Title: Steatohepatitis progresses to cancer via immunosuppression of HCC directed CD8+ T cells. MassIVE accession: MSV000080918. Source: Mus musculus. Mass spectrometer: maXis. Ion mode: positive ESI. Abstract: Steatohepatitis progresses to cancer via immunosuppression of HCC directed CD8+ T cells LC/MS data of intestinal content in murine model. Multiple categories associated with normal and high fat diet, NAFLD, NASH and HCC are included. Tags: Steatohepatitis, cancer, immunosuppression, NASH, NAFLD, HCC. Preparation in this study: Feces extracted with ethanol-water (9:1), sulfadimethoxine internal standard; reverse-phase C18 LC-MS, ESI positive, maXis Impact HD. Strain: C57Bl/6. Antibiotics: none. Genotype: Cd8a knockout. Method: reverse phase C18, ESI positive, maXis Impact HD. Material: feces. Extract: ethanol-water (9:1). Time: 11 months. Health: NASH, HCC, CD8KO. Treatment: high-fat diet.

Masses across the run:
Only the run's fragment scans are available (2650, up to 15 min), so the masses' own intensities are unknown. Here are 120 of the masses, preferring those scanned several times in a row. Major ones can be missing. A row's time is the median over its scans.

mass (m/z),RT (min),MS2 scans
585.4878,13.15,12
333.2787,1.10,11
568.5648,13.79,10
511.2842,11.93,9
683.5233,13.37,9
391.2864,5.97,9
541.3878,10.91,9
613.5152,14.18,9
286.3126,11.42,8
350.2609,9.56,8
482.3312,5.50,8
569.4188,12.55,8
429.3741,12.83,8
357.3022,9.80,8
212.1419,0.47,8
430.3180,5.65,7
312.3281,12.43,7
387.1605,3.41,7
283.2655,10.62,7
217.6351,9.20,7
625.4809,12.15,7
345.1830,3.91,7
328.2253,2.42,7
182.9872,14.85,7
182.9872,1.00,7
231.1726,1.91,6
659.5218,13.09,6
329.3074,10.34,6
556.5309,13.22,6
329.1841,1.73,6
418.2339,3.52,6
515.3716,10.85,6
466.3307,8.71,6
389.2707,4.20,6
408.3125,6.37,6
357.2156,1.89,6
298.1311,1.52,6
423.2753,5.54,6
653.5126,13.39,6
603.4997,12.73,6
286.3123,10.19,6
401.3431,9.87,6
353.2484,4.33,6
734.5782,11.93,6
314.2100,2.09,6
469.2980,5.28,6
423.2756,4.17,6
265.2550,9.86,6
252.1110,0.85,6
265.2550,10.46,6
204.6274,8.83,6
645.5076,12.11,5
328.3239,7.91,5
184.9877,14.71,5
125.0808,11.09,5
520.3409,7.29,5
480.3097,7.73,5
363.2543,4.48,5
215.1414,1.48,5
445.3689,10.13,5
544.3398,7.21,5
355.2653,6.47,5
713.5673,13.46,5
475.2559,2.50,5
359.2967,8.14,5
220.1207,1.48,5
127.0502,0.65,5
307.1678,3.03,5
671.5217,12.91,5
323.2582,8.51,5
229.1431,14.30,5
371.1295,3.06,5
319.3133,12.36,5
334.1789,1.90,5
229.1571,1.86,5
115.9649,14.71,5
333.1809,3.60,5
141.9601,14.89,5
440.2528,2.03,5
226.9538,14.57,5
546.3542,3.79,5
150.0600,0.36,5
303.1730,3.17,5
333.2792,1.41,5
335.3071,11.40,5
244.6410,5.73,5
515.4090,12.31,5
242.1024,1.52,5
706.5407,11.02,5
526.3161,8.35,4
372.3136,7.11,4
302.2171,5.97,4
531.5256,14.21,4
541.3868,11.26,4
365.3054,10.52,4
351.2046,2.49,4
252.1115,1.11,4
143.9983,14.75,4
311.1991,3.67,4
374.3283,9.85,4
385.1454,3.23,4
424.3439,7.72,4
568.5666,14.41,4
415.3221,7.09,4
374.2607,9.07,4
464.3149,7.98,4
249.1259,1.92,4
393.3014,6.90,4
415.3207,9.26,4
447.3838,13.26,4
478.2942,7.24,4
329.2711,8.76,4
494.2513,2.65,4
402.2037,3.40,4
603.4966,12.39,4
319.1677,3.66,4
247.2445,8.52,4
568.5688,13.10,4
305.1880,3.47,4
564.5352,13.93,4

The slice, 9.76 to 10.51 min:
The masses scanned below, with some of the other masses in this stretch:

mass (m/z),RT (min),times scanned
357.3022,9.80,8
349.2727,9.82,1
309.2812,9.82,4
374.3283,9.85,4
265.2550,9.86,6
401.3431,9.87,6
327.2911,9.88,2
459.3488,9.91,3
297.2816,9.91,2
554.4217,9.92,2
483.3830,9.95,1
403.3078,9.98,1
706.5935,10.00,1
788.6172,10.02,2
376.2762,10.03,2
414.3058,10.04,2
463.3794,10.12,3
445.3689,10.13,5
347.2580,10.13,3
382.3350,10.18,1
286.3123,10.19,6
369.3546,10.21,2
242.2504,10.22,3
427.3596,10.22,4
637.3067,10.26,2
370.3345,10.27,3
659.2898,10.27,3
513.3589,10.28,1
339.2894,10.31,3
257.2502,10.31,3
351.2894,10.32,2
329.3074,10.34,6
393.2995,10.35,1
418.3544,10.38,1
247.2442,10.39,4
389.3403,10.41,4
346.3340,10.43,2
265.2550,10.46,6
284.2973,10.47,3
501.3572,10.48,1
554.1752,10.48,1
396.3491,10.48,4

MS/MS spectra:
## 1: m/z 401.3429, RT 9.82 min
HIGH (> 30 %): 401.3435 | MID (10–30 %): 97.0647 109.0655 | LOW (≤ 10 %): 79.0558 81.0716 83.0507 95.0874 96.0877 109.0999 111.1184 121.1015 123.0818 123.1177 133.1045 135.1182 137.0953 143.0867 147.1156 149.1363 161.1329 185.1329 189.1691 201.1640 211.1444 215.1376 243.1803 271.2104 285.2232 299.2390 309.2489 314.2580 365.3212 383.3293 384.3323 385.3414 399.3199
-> Composition C27H45O2+; not identified further. Likely class: Steroids and steroid derivatives.
Peaks: 401.3435 C27H45O2+ (precursor) | 383.3293 C27H43O+ (loss of H2O) | 365.3212 C27H41+ (loss of 2 H2O) | 299.2390 C21H31O+ | 285.2232 C20H29O+ | 271.2104 C19H27O+ | 201.1640 C15H21+ | 185.1329 C14H17+ | 161.1329 C12H17+ | 143.0867 C11H11+ | 137.0953 C9H13O+ | 135.1182 C10H15+ | 123.1177 C9H15+ | 123.0818 C8H11O+ | 121.1015 C9H13+ | 111.1184 C8H15+ | 109.0655 C7H9O+ | 97.0647 C6H9O+ | 95.0874 C7H11+ | 83.0507 C5H7O+ | 81.0716 C6H9+ | 79.0558 C6H7+
Chance of each structure for C27H44O2 [M+H]+: CC(C)CCCC(C)C1(O)CCC2C3CCC4=CC(=O)CCC4(C)C3CCC21C: 0.05 | alfacalcidol, C=C1C(=CC=C2CCCC3(C)C2CCC3C(C)CCCC(C)C)CC(O)CC1O: 0.05 | something else: 0.90

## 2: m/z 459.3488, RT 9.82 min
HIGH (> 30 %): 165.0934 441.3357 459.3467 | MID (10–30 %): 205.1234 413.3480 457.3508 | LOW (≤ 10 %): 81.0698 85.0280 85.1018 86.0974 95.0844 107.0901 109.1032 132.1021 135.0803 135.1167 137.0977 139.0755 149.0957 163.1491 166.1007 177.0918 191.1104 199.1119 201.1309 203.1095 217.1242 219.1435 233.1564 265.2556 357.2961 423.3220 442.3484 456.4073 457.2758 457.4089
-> Best ion formula, uncertain: C29H47O4+.
Peaks: 459.3467 C29H47O4+ (precursor) | 441.3357 C29H45O3+ (loss of H2O) | 413.3480 C28H45O2+ (loss of CH2O2) | 265.2556 C18H33O+ | 233.1564 C15H21O2+ | 217.1242 C14H17O2+ | 205.1234 C13H17O2+ | 203.1095 C13H15O2+ | 201.1309 C14H17O+ | 199.1119 C14H15O+ | 177.0918 C11H13O2+ | 165.0934 C10H13O2+ | 163.1491 C12H19+ | 149.0957 C10H13O+ | 137.0977 C9H13O+ | 135.0803 C9H11O+ | 109.1032 C8H13+ | 95.0844 C7H11+ | 85.1018 C6H13+ | 85.0280 C4H5O2+ | 81.0698 C6H9+

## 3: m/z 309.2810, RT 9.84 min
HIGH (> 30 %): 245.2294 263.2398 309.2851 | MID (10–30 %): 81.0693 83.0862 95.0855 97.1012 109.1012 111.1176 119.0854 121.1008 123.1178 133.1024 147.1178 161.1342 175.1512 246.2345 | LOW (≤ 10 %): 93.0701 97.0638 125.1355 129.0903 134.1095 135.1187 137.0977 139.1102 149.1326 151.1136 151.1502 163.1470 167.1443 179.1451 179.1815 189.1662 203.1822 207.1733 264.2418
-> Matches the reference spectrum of FA 18:2 ethyl ester: C20H36O2, ion [M+H]+.
Peaks: 263.2398 C18H31O+ (loss of C2H6O) | 245.2294 C18H29+ | 179.1815 C13H23+ | 179.1451 C12H19O+ | 167.1443 C11H19O+ | 161.1342 C12H17+ | 151.1502 C11H19+ | 149.1326 C11H17+ | 147.1178 C11H15+ | 137.0977 C9H13O+ | 135.1187 C10H15+ | 133.1024 C10H13+ | 123.1178 C9H15+ | 121.1008 C9H13+ | 119.0854 C9H11+ | 111.1176 C8H15+ | 109.1012 C8H13+ | 97.1012 C7H13+ | 95.0855 C7H11+ | 93.0701 C7H9+ | 83.0862 C6H11+ | 81.0693 C6H9+

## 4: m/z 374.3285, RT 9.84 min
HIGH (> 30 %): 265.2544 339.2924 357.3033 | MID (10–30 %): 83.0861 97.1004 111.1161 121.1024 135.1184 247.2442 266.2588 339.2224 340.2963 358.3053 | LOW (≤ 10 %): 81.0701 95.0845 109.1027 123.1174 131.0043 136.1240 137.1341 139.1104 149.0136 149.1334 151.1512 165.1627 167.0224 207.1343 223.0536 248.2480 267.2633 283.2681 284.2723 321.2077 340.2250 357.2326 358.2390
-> Lipid MG 18:1 (C21H40O4, [M+NH4]+); chains and positions are not fixed.
Peaks: 357.3033 C21H41O4+ (loss of NH3) | 339.2924 C21H39O3+ (loss of H2O + NH3) | 283.2681 C18H35O2+ (loss of C3H9NO2) | 265.2544 C18H33O+ | 247.2442 C18H31+ | 149.1334 C11H17+ | 135.1184 C10H15+ | 123.1174 C9H15+ | 121.1024 C9H13+ | 111.1161 C8H15+ | 109.1027 C8H13+ | 97.1004 C7H13+ | 95.0845 C7H11+ | 83.0861 C6H11+ | 81.0701 C6H9+

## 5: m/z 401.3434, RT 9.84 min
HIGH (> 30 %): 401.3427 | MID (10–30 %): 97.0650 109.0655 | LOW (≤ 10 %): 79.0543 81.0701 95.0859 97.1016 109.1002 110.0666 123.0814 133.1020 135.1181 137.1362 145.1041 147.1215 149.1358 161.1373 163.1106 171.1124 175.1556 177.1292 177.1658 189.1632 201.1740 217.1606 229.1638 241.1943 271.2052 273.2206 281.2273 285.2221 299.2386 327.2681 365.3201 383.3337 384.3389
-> Ion C27H45O2+, likely [M+H]+ of C27H44O2; structure open. Likely class: Steroids and steroid derivatives.
Peaks: 401.3427 C27H45O2+ (precursor) | 383.3337 C27H43O+ (loss of H2O) | 365.3201 C27H41+ (loss of 2 H2O) | 327.2681 C23H35O+ (loss of C4H10O) | 299.2386 C21H31O+ | 285.2221 C20H29O+ | 273.2206 C19H29O+ | 271.2052 C19H27O+ | 241.1943 C18H25+ | 217.1606 C15H21O+ | 189.1632 C14H21+ | 177.1658 C13H21+ | 177.1292 C12H17O+ | 145.1041 C11H13+ | 135.1181 C10H15+ | 133.1020 C10H13+ | 123.0814 C8H11O+ | 109.1002 C8H13+ | 109.0655 C7H9O+ | 97.1016 C7H13+ | 97.0650 C6H9O+ | 95.0859 C7H11+ | 81.0701 C6H9+ | 79.0543 C6H7+
Chance of each structure for C27H44O2 [M+H]+: CC(C)CC(O)CC(C)C1CCC2C3CCC4=CC(=O)CCC4(C)C3CCC12C: 0.28 | 3-oxocholest-4-en-26-ol, CC(CO)CCCC(C)C1CCC2C3CCC4=CC(=O)CCC4(C)C3CCC12C: 0.09 | CC(C)CCCC(C)C1(O)CCC2C3CCC4=CC(=O)CCC4(C)C3CCC21C: 0.03 | CC(C)C(O)CCC(C)C1CCC2C3CCC4=CC(=O)CCC4(C)C3CCC12C (in silico): 0.03 | something else: 0.57

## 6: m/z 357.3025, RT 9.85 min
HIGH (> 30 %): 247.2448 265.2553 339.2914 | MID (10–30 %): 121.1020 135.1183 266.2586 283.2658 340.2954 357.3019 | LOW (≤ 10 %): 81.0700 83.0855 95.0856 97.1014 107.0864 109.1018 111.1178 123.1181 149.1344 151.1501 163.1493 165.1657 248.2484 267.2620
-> Comes out with scan 4, and the two masses fit one molecule, C21H40O4, as [M+NH4]+ there and [M+H]+ here. MG 18:1, C21H40O4, [M+H]+ (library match).
Peaks: 357.3019 C21H41O4+ (precursor) | 339.2914 C21H39O3+ (loss of H2O) | 283.2658 C18H35O2+ (loss of C3H6O2) | 265.2553 C18H33O+ (loss of C3H8O3) | 247.2448 C18H31+ | 165.1657 C12H21+ | 163.1493 C12H19+ | 151.1501 C11H19+ | 149.1344 C11H17+ | 135.1183 C10H15+ | 123.1181 C9H15+ | 121.1020 C9H13+ | 111.1178 C8H15+ | 109.1018 C8H13+ | 107.0864 C8H11+ | 97.1014 C7H13+ | 95.0856 C7H11+ | 83.0855 C6H11+ | 81.0700 C6H9+

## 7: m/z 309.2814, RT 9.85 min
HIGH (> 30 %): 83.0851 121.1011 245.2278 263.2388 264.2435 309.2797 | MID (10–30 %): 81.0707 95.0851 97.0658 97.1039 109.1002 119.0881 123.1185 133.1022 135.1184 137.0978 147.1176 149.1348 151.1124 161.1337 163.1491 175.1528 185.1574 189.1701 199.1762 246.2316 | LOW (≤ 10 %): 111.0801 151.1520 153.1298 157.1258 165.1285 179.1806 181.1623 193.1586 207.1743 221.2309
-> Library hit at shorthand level: FA 18:2 ethyl ester | C20H36O2 | [M+H]+. Double-bond position and branching are not determined.
Peaks: 309.2797 C20H37O2+ (precursor) | 263.2388 C18H31O+ (loss of C2H6O) | 245.2278 C18H29+ | 207.1743 C14H23O+ | 193.1586 C13H21O+ | 179.1806 C13H23+ | 165.1285 C11H17O+ | 163.1491 C12H19+ | 161.1337 C12H17+ | 153.1298 C10H17O+ | 149.1348 C11H17+ | 147.1176 C11H15+ | 137.0978 C9H13O+ | 135.1184 C10H15+ | 133.1022 C10H13+ | 123.1185 C9H15+ | 121.1011 C9H13+ | 119.0881 C9H11+ | 111.0801 C7H11O+ | 109.1002 C8H13+ | 95.0851 C7H11+ | 83.0851 C6H11+ | 81.0707 C6H9+

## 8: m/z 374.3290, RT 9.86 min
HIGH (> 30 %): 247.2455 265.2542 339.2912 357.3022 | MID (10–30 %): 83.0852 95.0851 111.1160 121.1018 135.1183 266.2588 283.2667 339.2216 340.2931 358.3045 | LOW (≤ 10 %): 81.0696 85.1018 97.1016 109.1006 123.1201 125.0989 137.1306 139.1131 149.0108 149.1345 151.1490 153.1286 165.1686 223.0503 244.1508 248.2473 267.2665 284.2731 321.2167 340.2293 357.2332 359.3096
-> Lipid MG 18:1 (C21H40O4, [M+NH4]+); chains and positions are not fixed.
Peaks: 357.3022 C21H41O4+ (loss of NH3) | 339.2912 C21H39O3+ (loss of H2O + NH3) | 283.2667 C18H35O2+ (loss of C3H9NO2) | 265.2542 C18H33O+ | 247.2455 C18H31+ | 153.1286 C10H17O+ | 151.1490 C11H19+ | 149.1345 C11H17+ | 135.1183 C10H15+ | 125.0989 C8H13O+ | 121.1018 C9H13+ | 111.1160 C8H15+ | 109.1006 C8H13+ | 97.1016 C7H13+ | 95.0851 C7H11+ | 85.1018 C6H13+ | 83.0852 C6H11+ | 81.0696 C6H9+

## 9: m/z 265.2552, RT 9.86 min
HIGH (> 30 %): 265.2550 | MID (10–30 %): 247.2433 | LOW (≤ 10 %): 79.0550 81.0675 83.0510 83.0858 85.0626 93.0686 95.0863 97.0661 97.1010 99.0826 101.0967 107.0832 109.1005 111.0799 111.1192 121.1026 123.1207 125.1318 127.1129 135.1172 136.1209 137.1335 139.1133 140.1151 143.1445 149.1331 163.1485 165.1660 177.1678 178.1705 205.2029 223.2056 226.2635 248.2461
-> Composition C18H33O+; not identified further. Possibly formed in the source.
Peaks: 265.2550 C18H33O+ (precursor) | 247.2433 C18H31+ (loss of H2O) | 223.2056 C15H27O+ (loss of C3H6) | 165.1660 C12H21+ | 163.1485 C12H19+ | 149.1331 C11H17+ | 143.1445 C9H19O+ | 139.1133 C9H15O+ | 137.1335 C10H17+ | 135.1172 C10H15+ | 127.1129 C8H15O+ | 125.1318 C9H17+ | 121.1026 C9H13+ | 111.1192 C8H15+ | 111.0799 C7H11O+ | 109.1005 C8H13+ | 101.0967 C6H13O+ | 99.0826 C6H11O+ | 97.1010 C7H13+ | 97.0661 C6H9O+ | 95.0863 C7H11+ | 83.0858 C6H11+ | 83.0510 C5H7O+ | 79.0550 C6H7+

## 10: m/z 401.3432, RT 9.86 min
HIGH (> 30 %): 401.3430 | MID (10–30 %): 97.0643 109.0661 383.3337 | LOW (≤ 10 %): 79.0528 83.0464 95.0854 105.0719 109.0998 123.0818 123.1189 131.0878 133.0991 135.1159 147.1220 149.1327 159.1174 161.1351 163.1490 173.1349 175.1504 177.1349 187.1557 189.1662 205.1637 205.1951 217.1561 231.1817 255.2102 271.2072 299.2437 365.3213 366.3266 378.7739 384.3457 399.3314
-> Ion C27H45O2+, likely [M+H]+ of C27H44O2; structure open. Likely class: Steroids and steroid derivatives.
Peaks: 401.3430 C27H45O2+ (precursor) | 383.3337 C27H43O+ (loss of H2O) | 365.3213 C27H41+ (loss of 2 H2O) | 271.2072 C19H27O+ | 255.2102 C19H27+ | 205.1951 C15H25+ | 189.1662 C14H21+ | 175.1504 C13H19+ | 173.1349 C13H17+ | 163.1490 C12H19+ | 161.1351 C12H17+ | 159.1174 C12H15+ | 149.1327 C11H17+ | 135.1159 C10H15+ | 131.0878 C10H11+ | 123.1189 C9H15+ | 123.0818 C8H11O+ | 109.0661 C7H9O+ | 105.0719 C8H9+ | 97.0643 C6H9O+ | 95.0854 C7H11+
Chance of each structure for C27H44O2 [M+H]+: CC(C)CC(O)CC(C)C1CCC2C3CCC4=CC(=O)CCC4(C)C3CCC12C: 0.29 | 3-oxocholest-4-en-26-ol, CC(CO)CCCC(C)C1CCC2C3CCC4=CC(=O)CCC4(C)C3CCC12C: 0.12 | 25-Hydroxycholest-4-en-3-one, CC(CCCC(C)(C)O)C1CCC2C3CCC4=CC(=O)CCC4(C)C3CCC12C: 0.04 | CC(C)C(O)CCC(C)C1CCC2C3CCC4=CC(=O)CCC4(C)C3CCC12C (in silico): 0.03 | something else: 0.52

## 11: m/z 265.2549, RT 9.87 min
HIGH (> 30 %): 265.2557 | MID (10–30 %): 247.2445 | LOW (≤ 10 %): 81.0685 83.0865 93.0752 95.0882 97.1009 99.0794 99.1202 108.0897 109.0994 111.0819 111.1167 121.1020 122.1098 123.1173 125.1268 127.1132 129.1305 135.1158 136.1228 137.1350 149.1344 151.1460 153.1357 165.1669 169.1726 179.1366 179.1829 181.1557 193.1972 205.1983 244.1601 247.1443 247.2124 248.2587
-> Composition C18H33O+; not identified further. Possibly formed in the source.
Peaks: 265.2557 C18H33O+ (precursor) | 247.2445 C18H31+ (loss of H2O) | 205.1983 C15H25+ (loss of C3H8O) | 193.1972 C14H25+ (loss of C4H8O) | 165.1669 C12H21+ | 149.1344 C11H17+ | 137.1350 C10H17+ | 127.1132 C8H15O+ | 123.1173 C9H15+ | 121.1020 C9H13+ | 111.1167 C8H15+ | 111.0819 C7H11O+ | 99.0794 C6H11O+ | 97.1009 C7H13+ | 83.0865 C6H11+

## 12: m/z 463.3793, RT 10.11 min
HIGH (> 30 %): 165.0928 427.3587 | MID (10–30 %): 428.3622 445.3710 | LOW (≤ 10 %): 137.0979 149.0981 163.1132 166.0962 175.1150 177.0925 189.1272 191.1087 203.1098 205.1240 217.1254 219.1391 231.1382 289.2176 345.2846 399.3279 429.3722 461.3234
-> Composition C29H51O4+; not identified further.
Peaks: 445.3710 C29H49O3+ (loss of H2O) | 427.3587 C29H47O2+ (loss of 2 H2O) | 205.1240 C13H17O2+ | 203.1098 C13H15O2+ | 191.1087 C12H15O2+ | 177.0925 C11H13O2+ | 165.0928 C10H13O2+

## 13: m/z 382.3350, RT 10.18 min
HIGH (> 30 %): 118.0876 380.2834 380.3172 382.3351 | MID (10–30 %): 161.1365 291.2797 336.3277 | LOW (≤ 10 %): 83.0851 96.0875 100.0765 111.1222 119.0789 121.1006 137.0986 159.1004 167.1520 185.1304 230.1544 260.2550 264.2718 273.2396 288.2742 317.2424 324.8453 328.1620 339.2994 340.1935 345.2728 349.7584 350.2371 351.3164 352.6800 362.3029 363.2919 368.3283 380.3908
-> Best ion formula, uncertain: C23H44NO3+.
Peaks: 382.3351 C23H44NO3+ (precursor) | 336.3277 C22H42NO+ (loss of CH2O2) | 288.2742 C20H34N+ | 264.2718 C18H34N+ | 137.0986 C9H13O+ | 121.1006 C9H13+ | 118.0876 C5H12NO2+ | 100.0765 C5H10NO+ | 83.0851 C6H11+

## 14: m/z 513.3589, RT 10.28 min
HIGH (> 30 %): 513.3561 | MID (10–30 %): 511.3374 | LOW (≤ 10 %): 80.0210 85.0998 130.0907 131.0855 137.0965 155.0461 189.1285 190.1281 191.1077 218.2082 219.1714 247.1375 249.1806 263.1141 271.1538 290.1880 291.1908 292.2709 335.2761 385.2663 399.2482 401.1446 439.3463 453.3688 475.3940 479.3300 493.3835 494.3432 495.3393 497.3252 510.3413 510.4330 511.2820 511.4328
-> Best ion formula, uncertain: C30H50NaO5+. A better scan would help confirm this.

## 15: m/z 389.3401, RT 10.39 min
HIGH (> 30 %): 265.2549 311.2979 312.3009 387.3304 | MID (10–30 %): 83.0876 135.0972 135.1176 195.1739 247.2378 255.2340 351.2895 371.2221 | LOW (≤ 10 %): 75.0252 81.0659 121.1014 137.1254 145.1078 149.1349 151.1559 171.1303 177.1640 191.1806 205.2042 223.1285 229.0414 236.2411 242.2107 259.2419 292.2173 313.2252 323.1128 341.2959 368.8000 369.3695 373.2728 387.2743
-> Candidate ion formulas, none certain: C26H45O2+ 0.42. Low-mass fragments fit 149.1349 C11H17+, 83.0876 C6H11+.

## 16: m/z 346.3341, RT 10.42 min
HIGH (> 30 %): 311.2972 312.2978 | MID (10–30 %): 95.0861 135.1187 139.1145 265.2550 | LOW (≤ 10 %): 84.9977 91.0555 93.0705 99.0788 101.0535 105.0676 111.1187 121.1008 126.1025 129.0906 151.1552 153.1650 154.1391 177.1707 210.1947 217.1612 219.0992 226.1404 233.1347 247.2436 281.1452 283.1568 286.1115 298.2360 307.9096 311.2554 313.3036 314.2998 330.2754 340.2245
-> Ion C20H44NO3+, likely [M+NH4]+ of C20H40O3; structure open.
Peaks: 311.2972 C20H39O2+ (loss of H2O + NH3) | 265.2550 C18H33O+ | 247.2436 C18H31+ | 139.1145 C9H15O+ | 135.1187 C10H15+ | 121.1008 C9H13+ | 111.1187 C8H15+ | 95.0861 C7H11+
Chance of each structure for C20H40O3 [M+NH4]+: ethyl 12-hydroxyoctadecanoate, CCCCCCC(O)CCCCCCCCCCC(=O)OCC: 0.13 | ethyl 9-hydroxyoctadecanoate, CCCCCCCCCC(O)CCCCCCCC(=O)OCC: 0.10 | ethyl 7-hydroxyoctadecanoate, CCCCCCCCCCCC(O)CCCCCC(=O)OCC: 0.06 | CCCCCCCCCCC(O)CCCCCCC(=O)OCC (in silico): 0.04 | ethyl 10-hydroxyoctadecanoate, CCCCCCCCC(O)CCCCCCCCC(=O)OCC: 0.04 | something else: 0.63

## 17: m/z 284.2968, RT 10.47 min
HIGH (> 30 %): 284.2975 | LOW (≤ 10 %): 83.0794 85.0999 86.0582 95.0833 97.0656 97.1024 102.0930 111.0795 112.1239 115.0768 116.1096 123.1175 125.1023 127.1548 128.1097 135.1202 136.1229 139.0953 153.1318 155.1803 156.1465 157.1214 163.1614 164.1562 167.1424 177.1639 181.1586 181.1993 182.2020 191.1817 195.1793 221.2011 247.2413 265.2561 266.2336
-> Composition C18H38NO+; not identified further. A better scan would help confirm this.

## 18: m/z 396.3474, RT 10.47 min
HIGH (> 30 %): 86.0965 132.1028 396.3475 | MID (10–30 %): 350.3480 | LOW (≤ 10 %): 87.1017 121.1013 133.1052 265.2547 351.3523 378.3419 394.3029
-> Likely the lipid FA 18:1 amide of leucine (C24H45NO3, [M+H]+).
Peaks: 396.3475 C24H46NO3+ (precursor) | 378.3419 C24H44NO2+ (loss of H2O) | 350.3480 C23H44NO+ (loss of CH2O2) | 132.1028 C6H14NO2+ | 86.0965 C5H12N+

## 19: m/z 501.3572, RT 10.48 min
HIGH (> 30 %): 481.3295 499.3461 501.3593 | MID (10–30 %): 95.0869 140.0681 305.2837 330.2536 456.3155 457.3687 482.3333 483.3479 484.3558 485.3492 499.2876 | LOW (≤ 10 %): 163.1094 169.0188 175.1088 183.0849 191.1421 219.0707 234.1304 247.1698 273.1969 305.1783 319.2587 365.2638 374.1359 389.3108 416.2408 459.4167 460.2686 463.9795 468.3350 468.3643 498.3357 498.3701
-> Best ion formula, uncertain: C31H49O5+. A better scan would help confirm this.

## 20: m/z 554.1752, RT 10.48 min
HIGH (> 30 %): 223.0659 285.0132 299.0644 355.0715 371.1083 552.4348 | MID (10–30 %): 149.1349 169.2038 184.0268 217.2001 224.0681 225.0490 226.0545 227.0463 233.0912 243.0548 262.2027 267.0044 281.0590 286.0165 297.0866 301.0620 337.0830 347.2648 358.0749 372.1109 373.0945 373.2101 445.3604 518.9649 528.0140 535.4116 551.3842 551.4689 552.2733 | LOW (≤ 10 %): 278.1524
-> Reads as siloxane background ion. A better scan would help confirm this.

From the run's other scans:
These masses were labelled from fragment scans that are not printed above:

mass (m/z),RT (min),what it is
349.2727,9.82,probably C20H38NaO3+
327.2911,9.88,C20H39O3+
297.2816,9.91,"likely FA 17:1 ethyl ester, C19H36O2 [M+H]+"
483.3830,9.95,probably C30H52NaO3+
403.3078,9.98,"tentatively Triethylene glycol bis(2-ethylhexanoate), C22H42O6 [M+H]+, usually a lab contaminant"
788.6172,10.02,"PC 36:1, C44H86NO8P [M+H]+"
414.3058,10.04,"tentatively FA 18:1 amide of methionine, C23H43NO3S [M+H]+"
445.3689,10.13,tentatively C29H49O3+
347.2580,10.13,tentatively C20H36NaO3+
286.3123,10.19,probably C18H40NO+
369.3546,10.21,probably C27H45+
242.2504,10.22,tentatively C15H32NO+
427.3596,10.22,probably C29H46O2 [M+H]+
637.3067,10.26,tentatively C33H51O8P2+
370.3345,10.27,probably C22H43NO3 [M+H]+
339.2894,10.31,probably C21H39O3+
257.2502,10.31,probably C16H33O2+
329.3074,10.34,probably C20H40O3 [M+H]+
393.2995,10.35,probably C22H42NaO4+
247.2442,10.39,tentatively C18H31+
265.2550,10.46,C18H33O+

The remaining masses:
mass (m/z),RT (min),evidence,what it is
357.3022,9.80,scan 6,"putatively MG 18:1, C21H40O4 [M+H]+"
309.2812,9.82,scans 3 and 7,"putatively FA 18:2 ethyl ester, C20H36O2 [M+H]+"
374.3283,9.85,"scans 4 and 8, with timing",probably [M+NH4]+ of the molecule that gives 357.3022 (putatively MG 18:1)
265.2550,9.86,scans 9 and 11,C18H33O+
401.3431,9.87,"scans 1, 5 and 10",probably C27H44O2 [M+H]+
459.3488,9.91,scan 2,tentatively C29H47O4+
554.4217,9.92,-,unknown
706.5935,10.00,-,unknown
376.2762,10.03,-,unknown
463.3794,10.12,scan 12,C29H51O4+
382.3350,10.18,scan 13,tentatively C23H44NO3+
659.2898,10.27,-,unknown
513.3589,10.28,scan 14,tentatively C30H50NaO5+
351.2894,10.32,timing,probably [M+Na]+ of the molecule that gives 329.3074 (C20H40O3)
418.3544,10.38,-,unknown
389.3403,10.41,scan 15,unknown
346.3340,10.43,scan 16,probably C20H40O3 [M+NH4]+
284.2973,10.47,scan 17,probably C18H38NO+
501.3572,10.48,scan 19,tentatively C31H49O5+
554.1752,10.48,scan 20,probably a siloxane background ion
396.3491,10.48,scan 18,"likely FA 18:1 amide of leucine, C24H45NO3 [M+H]+"

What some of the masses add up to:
- At 9.80 min, 2 masses probably come from one molecule, putatively MG 18:1 (C21H40O4): 357.3022 [M+H]+ and 374.3283 [M+NH4]+.
- At 10.34 min, 2 masses probably come from one molecule, C20H40O3: 329.3074 [M+H]+ and 351.2894 [M+Na]+.